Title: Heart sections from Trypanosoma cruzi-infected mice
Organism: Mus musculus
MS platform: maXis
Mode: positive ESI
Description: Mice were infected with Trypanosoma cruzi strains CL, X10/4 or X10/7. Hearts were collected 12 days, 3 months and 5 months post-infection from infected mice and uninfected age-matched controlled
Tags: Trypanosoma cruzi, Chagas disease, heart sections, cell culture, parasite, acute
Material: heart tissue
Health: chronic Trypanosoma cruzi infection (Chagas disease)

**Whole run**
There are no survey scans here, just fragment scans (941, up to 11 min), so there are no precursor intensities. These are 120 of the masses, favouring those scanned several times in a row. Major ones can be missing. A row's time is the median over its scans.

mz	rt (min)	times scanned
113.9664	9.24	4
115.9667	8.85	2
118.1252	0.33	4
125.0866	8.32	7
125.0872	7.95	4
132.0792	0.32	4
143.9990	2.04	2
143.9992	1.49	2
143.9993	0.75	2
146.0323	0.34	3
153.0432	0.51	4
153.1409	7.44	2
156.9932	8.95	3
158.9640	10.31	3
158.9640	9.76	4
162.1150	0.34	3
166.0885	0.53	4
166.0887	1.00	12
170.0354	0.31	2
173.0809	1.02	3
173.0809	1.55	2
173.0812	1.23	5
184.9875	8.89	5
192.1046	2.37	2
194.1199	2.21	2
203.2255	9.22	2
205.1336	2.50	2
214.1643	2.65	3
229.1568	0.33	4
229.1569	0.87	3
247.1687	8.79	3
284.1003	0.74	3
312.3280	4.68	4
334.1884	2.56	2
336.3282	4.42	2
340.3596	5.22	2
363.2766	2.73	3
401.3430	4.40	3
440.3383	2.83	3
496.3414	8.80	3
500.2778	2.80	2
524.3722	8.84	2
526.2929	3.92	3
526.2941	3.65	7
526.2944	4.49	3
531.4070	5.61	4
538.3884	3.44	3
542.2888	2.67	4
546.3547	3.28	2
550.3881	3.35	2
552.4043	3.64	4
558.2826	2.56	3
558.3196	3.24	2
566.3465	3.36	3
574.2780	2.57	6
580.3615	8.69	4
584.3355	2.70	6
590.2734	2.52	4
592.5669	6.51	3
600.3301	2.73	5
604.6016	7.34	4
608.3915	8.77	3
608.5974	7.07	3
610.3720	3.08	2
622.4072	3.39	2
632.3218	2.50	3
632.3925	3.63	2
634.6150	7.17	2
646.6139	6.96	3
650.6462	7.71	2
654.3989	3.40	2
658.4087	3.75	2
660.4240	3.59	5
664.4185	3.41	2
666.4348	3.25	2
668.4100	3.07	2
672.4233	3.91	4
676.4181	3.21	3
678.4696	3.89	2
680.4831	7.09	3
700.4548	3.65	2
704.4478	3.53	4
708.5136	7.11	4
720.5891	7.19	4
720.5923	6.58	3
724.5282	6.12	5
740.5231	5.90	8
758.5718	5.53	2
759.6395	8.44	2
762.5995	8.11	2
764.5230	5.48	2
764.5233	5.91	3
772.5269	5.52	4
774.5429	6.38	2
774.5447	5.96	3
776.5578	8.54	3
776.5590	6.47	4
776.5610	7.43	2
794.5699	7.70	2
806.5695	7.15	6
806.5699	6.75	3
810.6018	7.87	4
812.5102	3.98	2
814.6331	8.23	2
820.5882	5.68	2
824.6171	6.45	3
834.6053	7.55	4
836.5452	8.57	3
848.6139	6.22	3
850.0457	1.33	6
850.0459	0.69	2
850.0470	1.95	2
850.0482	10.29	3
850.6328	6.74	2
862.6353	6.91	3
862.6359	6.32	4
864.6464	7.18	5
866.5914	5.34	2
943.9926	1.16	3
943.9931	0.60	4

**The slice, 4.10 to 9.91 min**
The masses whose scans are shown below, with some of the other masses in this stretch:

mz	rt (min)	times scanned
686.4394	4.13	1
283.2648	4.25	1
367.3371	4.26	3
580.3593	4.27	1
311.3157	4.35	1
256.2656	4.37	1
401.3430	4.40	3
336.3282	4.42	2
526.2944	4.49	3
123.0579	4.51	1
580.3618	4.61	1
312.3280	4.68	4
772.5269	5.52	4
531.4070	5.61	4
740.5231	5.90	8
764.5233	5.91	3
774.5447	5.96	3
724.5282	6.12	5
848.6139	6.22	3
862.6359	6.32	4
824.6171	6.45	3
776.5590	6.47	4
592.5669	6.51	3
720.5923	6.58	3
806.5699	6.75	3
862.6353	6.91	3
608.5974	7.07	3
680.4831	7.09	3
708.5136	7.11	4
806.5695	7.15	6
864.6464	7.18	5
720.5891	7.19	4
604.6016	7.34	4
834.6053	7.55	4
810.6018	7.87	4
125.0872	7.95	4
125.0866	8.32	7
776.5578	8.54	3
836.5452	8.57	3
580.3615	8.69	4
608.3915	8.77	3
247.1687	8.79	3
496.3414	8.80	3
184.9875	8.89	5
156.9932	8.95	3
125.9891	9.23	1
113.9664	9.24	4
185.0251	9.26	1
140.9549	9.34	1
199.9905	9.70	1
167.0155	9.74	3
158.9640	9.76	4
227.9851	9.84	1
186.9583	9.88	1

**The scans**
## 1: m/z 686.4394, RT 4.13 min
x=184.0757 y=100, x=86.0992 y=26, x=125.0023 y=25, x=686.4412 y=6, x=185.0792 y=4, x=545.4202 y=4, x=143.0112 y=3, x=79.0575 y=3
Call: Ion formula probably C36H65NO9P+. (p = 0.79) Class: Glycerophospholipids. This scan alone may not settle the call.

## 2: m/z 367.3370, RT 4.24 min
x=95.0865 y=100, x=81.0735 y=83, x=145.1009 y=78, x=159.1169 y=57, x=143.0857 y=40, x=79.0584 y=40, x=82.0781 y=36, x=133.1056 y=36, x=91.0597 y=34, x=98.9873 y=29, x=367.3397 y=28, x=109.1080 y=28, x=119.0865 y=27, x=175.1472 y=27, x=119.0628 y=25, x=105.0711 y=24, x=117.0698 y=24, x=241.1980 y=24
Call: [M+H-2H2O]+ of C27H46O2; a weak lead is 4beta-hydroxy-cholesterol (LMST01010014), CC(C)CCCC(C)C1CCC2C3CC=C4C(O)C(O)CCC4(C)C3CCC12C or something close to it. Some main peaks are unassigned, so the spectrum may be mixed.

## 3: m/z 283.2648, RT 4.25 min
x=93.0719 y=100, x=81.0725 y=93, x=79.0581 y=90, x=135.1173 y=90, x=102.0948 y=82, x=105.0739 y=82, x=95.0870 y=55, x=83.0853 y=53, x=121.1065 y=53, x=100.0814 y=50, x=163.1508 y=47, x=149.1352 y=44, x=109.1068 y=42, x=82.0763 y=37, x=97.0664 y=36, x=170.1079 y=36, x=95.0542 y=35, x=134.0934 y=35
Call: Ion formula probably C18H35O2+. Some main peaks are unassigned, so the spectrum may be mixed.

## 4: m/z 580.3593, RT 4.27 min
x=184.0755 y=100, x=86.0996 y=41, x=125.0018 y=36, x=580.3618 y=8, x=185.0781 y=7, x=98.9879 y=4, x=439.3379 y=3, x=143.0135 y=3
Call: A weak lead: PC 20:1;O, C28H54NO9P, [M+H]+. This scan alone may not settle the call. (p = 0.65)

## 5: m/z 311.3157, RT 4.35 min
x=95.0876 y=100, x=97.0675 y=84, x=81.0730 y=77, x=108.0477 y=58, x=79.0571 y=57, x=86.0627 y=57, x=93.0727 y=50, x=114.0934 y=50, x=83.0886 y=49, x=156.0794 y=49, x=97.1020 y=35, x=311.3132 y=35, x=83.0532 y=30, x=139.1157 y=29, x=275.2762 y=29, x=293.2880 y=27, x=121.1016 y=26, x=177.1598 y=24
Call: Small ions: 97.1020 C7H13+.

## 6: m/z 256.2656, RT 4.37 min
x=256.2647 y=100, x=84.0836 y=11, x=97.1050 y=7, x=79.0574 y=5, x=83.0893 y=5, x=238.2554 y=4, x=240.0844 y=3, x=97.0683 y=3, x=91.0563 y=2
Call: Ion formula probably C16H34NO+. This scan alone may not settle the call.

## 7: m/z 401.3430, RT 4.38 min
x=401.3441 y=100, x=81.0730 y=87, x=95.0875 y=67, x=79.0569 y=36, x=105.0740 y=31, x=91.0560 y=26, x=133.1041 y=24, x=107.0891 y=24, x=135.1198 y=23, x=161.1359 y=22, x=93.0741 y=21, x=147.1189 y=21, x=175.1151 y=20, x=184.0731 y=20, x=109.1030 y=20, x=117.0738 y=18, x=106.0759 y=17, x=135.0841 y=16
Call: Ion formula C27H45O2+; adduct and structure open. This scan alone may not settle the call. Some main peaks are unassigned, so the spectrum may be mixed.

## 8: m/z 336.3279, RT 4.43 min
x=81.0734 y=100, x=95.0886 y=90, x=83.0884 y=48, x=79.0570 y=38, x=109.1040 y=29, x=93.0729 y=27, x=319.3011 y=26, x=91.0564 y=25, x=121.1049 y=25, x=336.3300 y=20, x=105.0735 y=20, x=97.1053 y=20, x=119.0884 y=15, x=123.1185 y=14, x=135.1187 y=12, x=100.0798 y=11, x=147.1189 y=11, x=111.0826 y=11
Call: Ion formula C22H42NO+; adduct and structure open. This scan alone may not settle the call. Some main peaks are unassigned, so the spectrum may be mixed.

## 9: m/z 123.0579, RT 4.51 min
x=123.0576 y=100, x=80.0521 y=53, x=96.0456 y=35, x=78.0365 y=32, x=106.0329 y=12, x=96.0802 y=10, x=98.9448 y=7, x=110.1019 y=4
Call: Neutral losses: HNCO to 80.0521, CH3NO to 78.0365.

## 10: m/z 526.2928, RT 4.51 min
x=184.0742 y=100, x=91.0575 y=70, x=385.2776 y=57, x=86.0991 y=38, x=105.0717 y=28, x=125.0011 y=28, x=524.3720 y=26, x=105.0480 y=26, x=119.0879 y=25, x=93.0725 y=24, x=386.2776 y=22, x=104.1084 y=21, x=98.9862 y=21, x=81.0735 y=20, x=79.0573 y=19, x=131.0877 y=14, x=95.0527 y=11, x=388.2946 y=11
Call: Ion formula C27H45NO7P+; adduct and structure open. This scan alone may not settle the call. Some main peaks are unassigned, so the spectrum may be mixed.

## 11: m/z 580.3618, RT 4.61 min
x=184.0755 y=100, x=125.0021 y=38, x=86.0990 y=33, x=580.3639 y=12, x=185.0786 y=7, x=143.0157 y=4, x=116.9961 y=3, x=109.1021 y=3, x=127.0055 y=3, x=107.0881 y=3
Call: C28H55NO9P+; most likely C28H54NO9P as [M+H]+. No structure assigned. (p = 0.91) Class: Glycerophospholipids.

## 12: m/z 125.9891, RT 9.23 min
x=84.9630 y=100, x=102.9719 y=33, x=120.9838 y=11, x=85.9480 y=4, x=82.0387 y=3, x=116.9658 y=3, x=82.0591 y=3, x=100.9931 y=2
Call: Likely inorganic or metal-containing ion. (p = 0.80)

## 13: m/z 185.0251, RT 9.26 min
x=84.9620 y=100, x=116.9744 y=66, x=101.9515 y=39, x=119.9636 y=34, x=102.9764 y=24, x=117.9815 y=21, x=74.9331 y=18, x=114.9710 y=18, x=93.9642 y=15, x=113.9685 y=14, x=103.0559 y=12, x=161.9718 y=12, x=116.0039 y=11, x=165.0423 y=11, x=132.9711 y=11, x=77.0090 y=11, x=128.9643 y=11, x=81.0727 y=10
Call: Likely inorganic or metal-containing ion. (p = 0.65)

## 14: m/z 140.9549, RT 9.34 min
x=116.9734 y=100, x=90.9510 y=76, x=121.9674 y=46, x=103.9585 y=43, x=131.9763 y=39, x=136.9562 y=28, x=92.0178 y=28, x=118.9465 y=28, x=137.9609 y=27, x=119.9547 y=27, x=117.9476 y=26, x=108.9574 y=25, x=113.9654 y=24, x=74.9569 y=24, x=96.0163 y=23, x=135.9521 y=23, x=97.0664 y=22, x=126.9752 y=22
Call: Likely inorganic or metal-containing ion. (p = 0.65)

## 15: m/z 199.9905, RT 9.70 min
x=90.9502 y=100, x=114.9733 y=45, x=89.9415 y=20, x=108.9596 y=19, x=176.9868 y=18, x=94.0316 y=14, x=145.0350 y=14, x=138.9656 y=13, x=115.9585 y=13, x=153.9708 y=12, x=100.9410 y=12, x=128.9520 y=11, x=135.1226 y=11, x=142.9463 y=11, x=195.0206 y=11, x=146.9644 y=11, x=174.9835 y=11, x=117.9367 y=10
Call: Likely inorganic or metal-containing ion. (p = 0.65)

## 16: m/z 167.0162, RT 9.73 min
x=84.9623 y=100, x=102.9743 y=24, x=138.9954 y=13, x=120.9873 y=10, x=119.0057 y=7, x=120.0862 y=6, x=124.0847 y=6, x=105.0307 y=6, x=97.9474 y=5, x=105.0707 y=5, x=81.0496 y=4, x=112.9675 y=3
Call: Likely inorganic or metal-containing ion. (p = 0.80)

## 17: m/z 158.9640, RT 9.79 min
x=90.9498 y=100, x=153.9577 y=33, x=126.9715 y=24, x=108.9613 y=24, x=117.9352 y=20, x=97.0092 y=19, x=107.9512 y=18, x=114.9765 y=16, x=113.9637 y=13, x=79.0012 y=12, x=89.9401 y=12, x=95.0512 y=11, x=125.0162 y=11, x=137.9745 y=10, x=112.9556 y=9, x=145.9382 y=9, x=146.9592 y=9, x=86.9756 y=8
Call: Likely salt cluster ion. (p = 0.80)

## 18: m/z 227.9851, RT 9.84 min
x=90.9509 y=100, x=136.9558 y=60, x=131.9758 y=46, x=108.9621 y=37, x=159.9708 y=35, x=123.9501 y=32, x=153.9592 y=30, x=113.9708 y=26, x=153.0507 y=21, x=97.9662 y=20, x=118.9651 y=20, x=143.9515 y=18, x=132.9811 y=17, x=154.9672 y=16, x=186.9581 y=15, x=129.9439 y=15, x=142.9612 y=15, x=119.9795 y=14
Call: Likely inorganic or metal-containing ion. (p = 0.65)

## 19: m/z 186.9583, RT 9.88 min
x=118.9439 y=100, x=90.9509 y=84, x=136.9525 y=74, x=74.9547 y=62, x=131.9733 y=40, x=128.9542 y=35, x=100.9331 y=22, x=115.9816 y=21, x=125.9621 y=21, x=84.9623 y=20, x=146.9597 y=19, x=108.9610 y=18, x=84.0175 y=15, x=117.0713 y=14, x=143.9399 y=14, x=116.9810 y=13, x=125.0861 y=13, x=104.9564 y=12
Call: Likely inorganic or metal-containing ion. (p = 0.65)

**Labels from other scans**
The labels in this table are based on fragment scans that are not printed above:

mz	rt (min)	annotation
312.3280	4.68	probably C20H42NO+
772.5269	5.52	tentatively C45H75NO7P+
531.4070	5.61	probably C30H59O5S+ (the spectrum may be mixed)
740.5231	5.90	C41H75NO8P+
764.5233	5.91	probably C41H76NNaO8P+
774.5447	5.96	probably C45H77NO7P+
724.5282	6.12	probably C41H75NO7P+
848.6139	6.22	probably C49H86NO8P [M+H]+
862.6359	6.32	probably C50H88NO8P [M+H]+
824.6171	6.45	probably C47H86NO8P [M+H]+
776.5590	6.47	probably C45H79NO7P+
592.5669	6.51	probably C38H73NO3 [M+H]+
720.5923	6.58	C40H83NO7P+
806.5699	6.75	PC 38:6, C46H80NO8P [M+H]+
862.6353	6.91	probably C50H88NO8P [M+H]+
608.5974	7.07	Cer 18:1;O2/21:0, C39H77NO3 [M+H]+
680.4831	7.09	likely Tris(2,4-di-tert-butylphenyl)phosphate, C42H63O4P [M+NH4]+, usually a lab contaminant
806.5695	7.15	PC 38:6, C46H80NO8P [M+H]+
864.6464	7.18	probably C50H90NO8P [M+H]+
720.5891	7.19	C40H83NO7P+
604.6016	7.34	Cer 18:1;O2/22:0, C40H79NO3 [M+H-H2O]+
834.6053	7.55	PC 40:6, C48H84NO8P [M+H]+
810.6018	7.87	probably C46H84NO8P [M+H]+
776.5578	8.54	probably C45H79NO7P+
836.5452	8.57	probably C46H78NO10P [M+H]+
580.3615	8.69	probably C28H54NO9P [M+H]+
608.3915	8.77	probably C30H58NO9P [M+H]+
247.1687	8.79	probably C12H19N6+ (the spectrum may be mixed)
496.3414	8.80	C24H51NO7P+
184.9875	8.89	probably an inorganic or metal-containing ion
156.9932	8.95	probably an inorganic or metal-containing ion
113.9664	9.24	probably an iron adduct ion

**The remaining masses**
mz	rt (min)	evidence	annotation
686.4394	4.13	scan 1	tentatively C36H65NO9P+
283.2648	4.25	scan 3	tentatively C18H35O2+ (the spectrum may be mixed)
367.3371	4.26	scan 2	tentatively 4beta-hydroxy-cholesterol (LMST01010014) or an isomer, C27H46O2 [M+H-2H2O]+ (the spectrum may be mixed)
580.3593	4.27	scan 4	tentatively PC 20:1;O, C28H54NO9P [M+H]+
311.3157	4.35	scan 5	unknown
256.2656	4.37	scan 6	tentatively C16H34NO+
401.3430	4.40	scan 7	probably C27H45O2+ (the spectrum may be mixed)
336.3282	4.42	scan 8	probably C22H42NO+ (the spectrum may be mixed)
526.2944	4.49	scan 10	probably C27H45NO7P+ (the spectrum may be mixed)
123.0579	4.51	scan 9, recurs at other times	unknown (perhaps background, or a peak's tail)
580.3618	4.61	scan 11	probably C28H54NO9P [M+H]+
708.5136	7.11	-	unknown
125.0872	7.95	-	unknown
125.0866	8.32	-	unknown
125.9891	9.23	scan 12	probably an inorganic or metal-containing ion
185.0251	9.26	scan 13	probably an inorganic or metal-containing ion
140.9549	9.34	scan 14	probably an inorganic or metal-containing ion
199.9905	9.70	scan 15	probably an inorganic or metal-containing ion
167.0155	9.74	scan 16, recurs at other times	probably an inorganic or metal-containing ion (perhaps background, or a peak's tail)
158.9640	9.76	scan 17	probably a salt cluster ion
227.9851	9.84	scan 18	probably an inorganic or metal-containing ion
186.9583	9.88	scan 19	probably an inorganic or metal-containing ion